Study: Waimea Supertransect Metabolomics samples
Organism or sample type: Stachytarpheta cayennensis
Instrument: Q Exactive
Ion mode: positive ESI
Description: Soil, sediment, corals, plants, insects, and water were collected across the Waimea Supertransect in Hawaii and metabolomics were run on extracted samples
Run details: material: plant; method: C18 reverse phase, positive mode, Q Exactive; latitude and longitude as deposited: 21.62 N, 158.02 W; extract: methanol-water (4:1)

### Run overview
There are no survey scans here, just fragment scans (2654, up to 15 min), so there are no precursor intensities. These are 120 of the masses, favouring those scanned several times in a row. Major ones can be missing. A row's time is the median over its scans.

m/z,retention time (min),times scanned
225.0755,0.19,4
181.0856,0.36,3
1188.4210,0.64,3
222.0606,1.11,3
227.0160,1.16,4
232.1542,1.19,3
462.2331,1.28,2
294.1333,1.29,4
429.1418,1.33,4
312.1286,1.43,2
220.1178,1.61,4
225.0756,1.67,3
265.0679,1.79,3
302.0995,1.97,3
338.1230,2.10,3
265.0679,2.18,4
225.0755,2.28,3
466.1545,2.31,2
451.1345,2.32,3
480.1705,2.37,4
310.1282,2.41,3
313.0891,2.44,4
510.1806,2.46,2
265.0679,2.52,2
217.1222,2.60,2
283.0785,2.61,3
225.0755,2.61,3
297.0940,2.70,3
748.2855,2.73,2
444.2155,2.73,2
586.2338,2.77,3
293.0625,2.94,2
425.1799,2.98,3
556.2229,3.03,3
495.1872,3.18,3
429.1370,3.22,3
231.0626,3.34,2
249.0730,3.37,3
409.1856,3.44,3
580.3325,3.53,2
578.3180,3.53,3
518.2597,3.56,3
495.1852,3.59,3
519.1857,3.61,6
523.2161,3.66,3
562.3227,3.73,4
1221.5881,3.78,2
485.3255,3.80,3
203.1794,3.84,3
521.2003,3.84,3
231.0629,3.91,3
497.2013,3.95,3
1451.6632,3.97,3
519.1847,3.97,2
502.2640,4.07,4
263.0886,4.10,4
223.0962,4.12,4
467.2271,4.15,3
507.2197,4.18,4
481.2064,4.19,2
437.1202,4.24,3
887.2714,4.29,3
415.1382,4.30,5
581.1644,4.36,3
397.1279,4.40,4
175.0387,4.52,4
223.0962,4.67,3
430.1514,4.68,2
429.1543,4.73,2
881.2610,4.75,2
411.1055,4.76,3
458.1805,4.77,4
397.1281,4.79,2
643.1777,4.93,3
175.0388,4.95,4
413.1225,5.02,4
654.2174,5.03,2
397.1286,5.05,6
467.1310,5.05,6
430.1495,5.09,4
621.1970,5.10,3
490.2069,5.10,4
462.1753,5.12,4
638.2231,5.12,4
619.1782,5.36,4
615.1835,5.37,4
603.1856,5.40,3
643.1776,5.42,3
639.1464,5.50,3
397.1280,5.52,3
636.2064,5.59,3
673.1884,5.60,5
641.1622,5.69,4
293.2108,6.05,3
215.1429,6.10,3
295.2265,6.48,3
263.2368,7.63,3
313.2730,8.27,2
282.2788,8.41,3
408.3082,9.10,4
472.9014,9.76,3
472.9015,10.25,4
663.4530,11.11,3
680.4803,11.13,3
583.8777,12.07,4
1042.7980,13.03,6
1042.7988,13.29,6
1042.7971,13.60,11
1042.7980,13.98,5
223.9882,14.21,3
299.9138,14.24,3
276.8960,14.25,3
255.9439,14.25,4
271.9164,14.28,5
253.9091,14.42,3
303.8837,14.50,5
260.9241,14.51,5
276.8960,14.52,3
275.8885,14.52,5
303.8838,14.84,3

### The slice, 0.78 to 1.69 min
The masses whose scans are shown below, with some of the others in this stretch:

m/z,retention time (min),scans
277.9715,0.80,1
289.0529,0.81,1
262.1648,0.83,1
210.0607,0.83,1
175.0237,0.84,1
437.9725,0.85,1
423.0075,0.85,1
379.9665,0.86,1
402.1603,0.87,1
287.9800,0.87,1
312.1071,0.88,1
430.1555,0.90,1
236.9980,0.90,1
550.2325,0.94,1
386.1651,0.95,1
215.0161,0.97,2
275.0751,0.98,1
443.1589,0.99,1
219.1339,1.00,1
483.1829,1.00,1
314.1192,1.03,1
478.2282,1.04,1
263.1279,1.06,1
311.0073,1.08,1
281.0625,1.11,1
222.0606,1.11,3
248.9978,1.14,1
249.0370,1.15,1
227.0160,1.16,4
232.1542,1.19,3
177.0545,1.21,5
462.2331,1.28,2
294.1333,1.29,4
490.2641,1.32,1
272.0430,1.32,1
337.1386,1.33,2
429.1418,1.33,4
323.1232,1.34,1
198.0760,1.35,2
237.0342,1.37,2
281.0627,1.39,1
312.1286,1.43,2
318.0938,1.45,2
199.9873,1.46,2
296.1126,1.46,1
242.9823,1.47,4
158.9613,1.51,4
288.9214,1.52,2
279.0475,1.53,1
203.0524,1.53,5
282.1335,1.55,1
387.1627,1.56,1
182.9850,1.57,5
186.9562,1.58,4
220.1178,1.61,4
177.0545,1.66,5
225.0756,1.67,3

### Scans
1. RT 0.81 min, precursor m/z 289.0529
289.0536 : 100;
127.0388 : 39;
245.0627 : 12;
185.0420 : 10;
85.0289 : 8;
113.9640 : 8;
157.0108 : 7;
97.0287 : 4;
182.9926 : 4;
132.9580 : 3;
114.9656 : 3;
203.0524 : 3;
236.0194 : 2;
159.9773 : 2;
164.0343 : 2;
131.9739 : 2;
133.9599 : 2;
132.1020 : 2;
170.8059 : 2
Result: Losses from the precursor: CO2 to 245.0627, C5H8O4 to 157.0108. Candidate ion formulas, none certain: C9H14NaO9+ 0.70; C15H13O4S+ 0.30. Top candidate: [M+Na]+ of C9H14O9. Assuming C9H14NaO9+: fragment formulas: 245.0627 C8H14NaO7+, 127.0388 C6H7O3+.

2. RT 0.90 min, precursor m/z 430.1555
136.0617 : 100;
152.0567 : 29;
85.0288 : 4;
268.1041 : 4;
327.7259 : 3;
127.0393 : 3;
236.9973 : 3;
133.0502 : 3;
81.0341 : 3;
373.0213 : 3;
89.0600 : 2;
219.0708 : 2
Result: Fragment formulas: 152.0567 C5H6N5O+, 136.0617 C5H6N5+. [M+H]+ of C16H23N5O9; a weak lead is Nc1ncnc2c1ncn2C1OC(CO)C(OC2OC(CO)C(O)C(O)C2O)C1O or something close to it. Class: Purine nucleosides.
Candidates for C16H23N5O9 [M+H]+, with the chance of each: Nc1ncnc2c1ncn2C1OC(CO)C(OC2OC(CO)C(O)C(O)C2O)C1O: 0.24; Nc1ncnc2c1ncn2C1OC(COC2OC(CO)C(O)C(O)C2O)C(O)C1O (in silico): 0.07; none of these: 0.69

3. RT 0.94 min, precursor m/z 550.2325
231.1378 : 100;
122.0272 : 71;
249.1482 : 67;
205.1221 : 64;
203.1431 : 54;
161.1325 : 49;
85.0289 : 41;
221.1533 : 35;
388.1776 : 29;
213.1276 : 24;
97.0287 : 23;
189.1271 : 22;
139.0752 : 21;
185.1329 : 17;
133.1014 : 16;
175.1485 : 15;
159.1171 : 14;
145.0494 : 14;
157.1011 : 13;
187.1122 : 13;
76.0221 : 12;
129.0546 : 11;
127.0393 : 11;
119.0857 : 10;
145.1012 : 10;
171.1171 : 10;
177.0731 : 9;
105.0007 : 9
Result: Small ions: 161.1325 C12H17+, 159.1171 C12H15+, 133.1014 C10H13+, 97.0287 C5H5O2+, 85.0289 C4H5O2+.

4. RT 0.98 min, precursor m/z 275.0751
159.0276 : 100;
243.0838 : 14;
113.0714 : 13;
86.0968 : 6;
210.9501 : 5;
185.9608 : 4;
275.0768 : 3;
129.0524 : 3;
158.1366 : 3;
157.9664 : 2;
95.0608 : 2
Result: Assigned ions: 159.0276 C5H4N4NaO+, 113.0714 C5H9N2O+. [M+Na]+ of C10H12N4O4; a weak lead is Deoxyinosine, O=c1[nH]cnc2c1ncn2C1CC(O)C(CO)O1 or something close to it.
Candidates for C10H12N4O4 [M+Na]+, with the chance of each: Deoxyinosine, O=c1[nH]cnc2c1ncn2C1CC(O)C(CO)O1: 0.37; 1-[4-hydroxy-5-(hydroxymethyl)oxolan-2-yl]-7H-purin-6-one, O=c1c2[nH]cnc2ncn1C1CC(O)C(CO)O1: 0.04; none of these: 0.59

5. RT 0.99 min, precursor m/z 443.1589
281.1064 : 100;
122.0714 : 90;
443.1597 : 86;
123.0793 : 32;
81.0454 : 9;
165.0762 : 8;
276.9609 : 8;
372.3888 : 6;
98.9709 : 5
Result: Losses from the precursor: C6H10O5 to 281.1064. Peaks explained: 122.0714 C6H8N3+, 81.0454 C4H5N2+. Ion formula probably C18H27N4O7S+.
Candidates for C18H26N4O7S [M+H]+, with the chance of each: Cc1ncc(Cn2c(C)c(CCOC3OC(CO)C(O)C(O)C3O)sc2=O)c(N)n1 (in silico): 0.17; none of these: 0.83

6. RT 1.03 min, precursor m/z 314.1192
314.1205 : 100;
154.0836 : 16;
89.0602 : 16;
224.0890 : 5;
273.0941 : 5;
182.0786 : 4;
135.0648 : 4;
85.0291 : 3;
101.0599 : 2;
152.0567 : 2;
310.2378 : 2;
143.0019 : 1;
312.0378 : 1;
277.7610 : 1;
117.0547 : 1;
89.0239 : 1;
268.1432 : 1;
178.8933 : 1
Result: Small ions: 117.0547 C5H9O3+, 101.0599 C5H9O2+, 89.0602 C4H9O2+, 89.0239 C3H5O3+. Often a marker: 89.0602 (polyethylene glycol unit); isomers are possible.

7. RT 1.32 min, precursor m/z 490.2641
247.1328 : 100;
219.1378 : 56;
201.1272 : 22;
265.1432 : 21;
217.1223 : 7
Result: Peaks explained: 265.1432 C15H21O4+, 247.1328 C15H19O3+, 219.1378 C14H19O2+, 201.1272 C14H17O+. Ion formula probably C23H40NO10+.

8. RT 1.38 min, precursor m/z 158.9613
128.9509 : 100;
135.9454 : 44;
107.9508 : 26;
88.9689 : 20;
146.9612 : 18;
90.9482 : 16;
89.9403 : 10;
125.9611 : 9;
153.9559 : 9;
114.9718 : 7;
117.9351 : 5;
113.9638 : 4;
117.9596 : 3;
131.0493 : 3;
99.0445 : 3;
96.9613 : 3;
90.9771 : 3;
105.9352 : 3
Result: Likely salt cluster ion.

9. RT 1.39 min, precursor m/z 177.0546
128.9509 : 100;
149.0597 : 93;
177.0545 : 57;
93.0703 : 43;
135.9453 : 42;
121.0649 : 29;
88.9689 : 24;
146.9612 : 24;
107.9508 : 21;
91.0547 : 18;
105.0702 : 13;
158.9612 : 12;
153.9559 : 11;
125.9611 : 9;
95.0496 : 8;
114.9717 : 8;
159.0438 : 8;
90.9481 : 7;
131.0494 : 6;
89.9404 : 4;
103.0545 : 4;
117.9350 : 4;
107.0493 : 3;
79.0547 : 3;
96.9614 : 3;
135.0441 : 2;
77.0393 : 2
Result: Losses from the precursor: CO to 149.0597, C3H2O3 to 91.0547. Assigned ions: 149.0597 C9H9O2+, 121.0649 C8H9O+, 93.0703 C7H9+. Ion formula probably C10H9O3+.

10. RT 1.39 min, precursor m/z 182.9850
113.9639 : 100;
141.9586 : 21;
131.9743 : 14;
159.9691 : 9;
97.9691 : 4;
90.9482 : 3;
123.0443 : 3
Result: Likely inorganic or metal-containing ion.

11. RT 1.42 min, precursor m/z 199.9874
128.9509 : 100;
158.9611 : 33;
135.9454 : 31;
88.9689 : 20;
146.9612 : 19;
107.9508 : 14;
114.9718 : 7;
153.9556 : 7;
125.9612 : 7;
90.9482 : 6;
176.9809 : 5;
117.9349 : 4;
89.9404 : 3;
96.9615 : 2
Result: Likely inorganic or metal-containing ion.

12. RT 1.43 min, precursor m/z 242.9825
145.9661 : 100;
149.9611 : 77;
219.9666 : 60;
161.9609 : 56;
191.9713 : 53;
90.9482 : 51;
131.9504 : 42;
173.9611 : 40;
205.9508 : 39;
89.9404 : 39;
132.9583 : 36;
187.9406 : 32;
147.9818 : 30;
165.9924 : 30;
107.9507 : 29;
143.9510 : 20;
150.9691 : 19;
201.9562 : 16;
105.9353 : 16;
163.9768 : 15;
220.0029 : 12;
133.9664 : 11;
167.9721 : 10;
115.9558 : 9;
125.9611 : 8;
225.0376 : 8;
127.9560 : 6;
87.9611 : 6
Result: Likely inorganic or metal-containing ion.

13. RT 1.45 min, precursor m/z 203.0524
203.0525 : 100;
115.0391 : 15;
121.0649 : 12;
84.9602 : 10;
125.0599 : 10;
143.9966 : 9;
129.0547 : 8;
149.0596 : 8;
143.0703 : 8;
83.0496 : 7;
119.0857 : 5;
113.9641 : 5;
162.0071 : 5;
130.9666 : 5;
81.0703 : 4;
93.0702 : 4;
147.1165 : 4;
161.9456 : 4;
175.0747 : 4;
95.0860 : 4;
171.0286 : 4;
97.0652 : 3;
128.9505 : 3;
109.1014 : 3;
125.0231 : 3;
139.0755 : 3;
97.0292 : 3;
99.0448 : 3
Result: No annotation.

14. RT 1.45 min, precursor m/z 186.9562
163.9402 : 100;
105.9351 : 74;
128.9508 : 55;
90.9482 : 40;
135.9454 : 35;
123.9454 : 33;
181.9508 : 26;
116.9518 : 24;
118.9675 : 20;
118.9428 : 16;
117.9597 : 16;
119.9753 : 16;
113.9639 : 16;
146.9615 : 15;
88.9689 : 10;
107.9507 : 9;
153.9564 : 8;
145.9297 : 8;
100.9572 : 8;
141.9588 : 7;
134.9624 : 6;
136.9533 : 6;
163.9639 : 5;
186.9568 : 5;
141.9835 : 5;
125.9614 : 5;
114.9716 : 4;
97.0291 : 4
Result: Likely inorganic or metal-containing ion.

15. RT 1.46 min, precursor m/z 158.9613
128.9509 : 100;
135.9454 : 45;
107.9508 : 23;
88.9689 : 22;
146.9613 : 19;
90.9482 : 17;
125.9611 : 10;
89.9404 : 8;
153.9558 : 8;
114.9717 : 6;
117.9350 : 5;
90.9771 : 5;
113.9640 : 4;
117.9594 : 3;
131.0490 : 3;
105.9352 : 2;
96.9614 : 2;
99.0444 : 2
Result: Likely salt cluster ion.

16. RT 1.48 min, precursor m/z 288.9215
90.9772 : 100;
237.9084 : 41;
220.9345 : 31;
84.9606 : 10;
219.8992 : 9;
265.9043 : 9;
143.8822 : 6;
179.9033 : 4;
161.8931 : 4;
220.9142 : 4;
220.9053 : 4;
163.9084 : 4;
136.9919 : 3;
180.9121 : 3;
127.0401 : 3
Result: Likely inorganic or metal-containing ion.

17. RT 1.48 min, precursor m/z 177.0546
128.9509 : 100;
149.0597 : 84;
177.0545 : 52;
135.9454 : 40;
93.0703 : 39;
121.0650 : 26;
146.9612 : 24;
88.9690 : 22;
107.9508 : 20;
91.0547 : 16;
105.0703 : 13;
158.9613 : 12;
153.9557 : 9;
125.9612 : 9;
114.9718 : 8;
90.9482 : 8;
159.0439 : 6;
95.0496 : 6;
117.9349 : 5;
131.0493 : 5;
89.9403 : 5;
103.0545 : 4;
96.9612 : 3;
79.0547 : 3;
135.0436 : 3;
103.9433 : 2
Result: Losses from the precursor: CO to 149.0597, C3H2O3 to 91.0547. Assigned product ions: 149.0597 C9H9O2+, 121.0650 C8H9O+, 93.0703 C7H9+. Ion formula probably C10H9O3+.

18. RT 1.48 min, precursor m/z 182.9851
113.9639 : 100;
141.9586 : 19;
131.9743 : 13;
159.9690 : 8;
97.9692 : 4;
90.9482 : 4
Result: Likely inorganic or metal-containing ion.

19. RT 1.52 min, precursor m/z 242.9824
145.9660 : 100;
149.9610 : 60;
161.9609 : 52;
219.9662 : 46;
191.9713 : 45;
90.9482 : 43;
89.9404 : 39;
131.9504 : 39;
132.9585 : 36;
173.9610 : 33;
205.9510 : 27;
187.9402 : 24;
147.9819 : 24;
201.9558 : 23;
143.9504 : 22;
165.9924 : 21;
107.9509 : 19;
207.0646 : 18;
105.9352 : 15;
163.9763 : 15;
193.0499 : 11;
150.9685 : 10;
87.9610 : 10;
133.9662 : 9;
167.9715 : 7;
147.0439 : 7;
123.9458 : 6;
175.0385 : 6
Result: Likely inorganic or metal-containing ion.

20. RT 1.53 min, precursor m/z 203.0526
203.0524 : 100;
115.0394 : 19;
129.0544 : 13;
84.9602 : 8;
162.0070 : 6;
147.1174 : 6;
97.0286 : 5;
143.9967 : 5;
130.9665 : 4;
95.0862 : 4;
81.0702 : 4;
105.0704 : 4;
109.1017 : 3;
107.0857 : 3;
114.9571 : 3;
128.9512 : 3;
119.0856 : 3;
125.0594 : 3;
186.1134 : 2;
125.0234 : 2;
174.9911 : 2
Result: Small ions: 105.0704 C8H9+.

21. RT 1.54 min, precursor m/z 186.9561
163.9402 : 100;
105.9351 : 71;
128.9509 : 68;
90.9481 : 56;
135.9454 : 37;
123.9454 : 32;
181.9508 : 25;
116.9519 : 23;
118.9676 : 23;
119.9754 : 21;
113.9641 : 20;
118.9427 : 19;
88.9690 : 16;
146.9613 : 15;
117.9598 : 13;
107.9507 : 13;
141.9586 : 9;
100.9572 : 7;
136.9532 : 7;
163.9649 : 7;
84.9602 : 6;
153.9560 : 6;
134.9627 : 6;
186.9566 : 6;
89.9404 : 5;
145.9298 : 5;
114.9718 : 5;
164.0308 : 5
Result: Likely inorganic or metal-containing ion.

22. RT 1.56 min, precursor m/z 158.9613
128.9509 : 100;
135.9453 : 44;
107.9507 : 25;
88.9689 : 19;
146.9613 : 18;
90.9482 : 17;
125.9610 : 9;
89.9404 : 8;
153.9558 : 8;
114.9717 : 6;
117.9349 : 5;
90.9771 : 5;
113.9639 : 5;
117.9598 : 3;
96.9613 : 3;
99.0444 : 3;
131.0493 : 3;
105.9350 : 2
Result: Likely salt cluster ion.

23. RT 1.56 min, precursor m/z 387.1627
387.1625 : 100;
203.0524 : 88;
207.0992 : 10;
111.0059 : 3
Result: Losses from the precursor: C6H12O6 to 207.0992. Fragment formulas: 207.0992 C10H16NaO3+, 203.0524 C6H12NaO6+. Ion formula probably C16H28NaO9+.

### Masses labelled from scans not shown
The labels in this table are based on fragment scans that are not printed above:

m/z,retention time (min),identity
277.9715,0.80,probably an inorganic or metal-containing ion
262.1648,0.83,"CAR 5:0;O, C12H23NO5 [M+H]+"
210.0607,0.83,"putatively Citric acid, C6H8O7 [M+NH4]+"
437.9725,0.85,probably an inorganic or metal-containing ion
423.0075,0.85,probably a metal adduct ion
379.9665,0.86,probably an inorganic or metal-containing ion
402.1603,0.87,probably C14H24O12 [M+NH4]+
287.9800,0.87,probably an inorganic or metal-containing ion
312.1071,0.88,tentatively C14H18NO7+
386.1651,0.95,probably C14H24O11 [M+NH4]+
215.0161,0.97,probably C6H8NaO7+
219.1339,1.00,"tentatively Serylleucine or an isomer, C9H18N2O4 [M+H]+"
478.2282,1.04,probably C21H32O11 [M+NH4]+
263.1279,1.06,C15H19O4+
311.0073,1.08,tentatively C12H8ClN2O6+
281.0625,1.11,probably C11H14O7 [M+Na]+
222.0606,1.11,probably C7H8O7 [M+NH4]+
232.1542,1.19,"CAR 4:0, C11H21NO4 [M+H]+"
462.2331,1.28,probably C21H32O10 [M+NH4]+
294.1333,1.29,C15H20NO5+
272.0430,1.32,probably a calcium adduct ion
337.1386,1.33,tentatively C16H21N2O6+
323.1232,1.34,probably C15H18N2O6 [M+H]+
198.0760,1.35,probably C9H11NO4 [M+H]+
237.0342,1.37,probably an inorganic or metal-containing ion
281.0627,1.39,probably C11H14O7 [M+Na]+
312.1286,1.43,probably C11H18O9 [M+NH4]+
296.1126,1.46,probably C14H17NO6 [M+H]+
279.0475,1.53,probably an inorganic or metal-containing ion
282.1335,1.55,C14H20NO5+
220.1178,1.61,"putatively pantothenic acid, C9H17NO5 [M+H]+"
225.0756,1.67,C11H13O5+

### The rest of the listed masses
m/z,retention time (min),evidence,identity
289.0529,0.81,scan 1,unassigned
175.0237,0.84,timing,probably [M+H-H2O]+ of the molecule that gives 210.0607 (putatively Citric acid)
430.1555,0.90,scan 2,"tentatively Nc1ncnc2c1ncn2C1OC(CO)C(OC2OC(CO)C(O)C(O)C2O)C1O or an isomer, C16H23N5O9 [M+H]+"
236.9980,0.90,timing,probably [M+2Na-H]+ of the molecule that gives 210.0607 (putatively Citric acid)
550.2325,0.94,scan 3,unassigned
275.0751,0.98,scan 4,"tentatively Deoxyinosine or an isomer, C10H12N4O4 [M+Na]+"
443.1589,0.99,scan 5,tentatively C18H27N4O7S+
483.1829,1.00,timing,probably [M+Na]+ of the molecule that gives 478.2282 (C21H32O11)
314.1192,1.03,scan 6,unassigned
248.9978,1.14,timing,probably [M+2Na-H]+ of the molecule that gives 222.0606 (C7H8O7)
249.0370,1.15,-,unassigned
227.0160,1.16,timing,probably [M+Na]+ of the molecule that gives 222.0606 (C7H8O7)
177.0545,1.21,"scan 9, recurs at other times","tentatively C10H9O3+ (perhaps background, or a peak's tail)"
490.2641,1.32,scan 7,tentatively C23H40NO10+
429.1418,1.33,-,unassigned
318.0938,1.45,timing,probably [M+Na]+ of the molecule that gives 296.1126 (C14H17NO6)
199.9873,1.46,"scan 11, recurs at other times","probably an inorganic or metal-containing ion (perhaps background, or a peak's tail)"
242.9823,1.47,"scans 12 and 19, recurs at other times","probably an inorganic or metal-containing ion (perhaps background, or a peak's tail)"
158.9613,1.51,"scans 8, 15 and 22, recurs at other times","probably a salt cluster ion (perhaps background, or a peak's tail)"
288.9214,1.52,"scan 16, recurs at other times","probably an inorganic or metal-containing ion (perhaps background, or a peak's tail)"
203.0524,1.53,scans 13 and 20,unassigned
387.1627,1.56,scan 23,tentatively C16H28NaO9+
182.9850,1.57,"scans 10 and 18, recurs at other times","probably an inorganic or metal-containing ion (perhaps background, or a peak's tail)"
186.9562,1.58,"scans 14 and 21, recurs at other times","probably an inorganic or metal-containing ion (perhaps background, or a peak's tail)"
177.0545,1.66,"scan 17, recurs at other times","tentatively C10H9O3+ (perhaps background, or a peak's tail)"

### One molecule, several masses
- At 0.83 min, 3 masses probably come from one molecule, putatively Citric acid (C6H8O7): 210.0607 [M+NH4]+, 175.0237 [M+H-H2O]+ and 236.9980 [M+2Na-H]+.
- At 1.04 min, 2 masses probably come from one molecule, C21H32O11: 478.2282 [M+NH4]+ and 483.1829 [M+Na]+.
- At 1.11 min, 3 masses probably come from one molecule, C7H8O7: 222.0606 [M+NH4]+, 227.0160 [M+Na]+ and 248.9978 [M+2Na-H]+.
- At 1.46 min, 2 masses probably come from one molecule, C14H17NO6: 296.1126 [M+H]+ and 318.0938 [M+Na]+.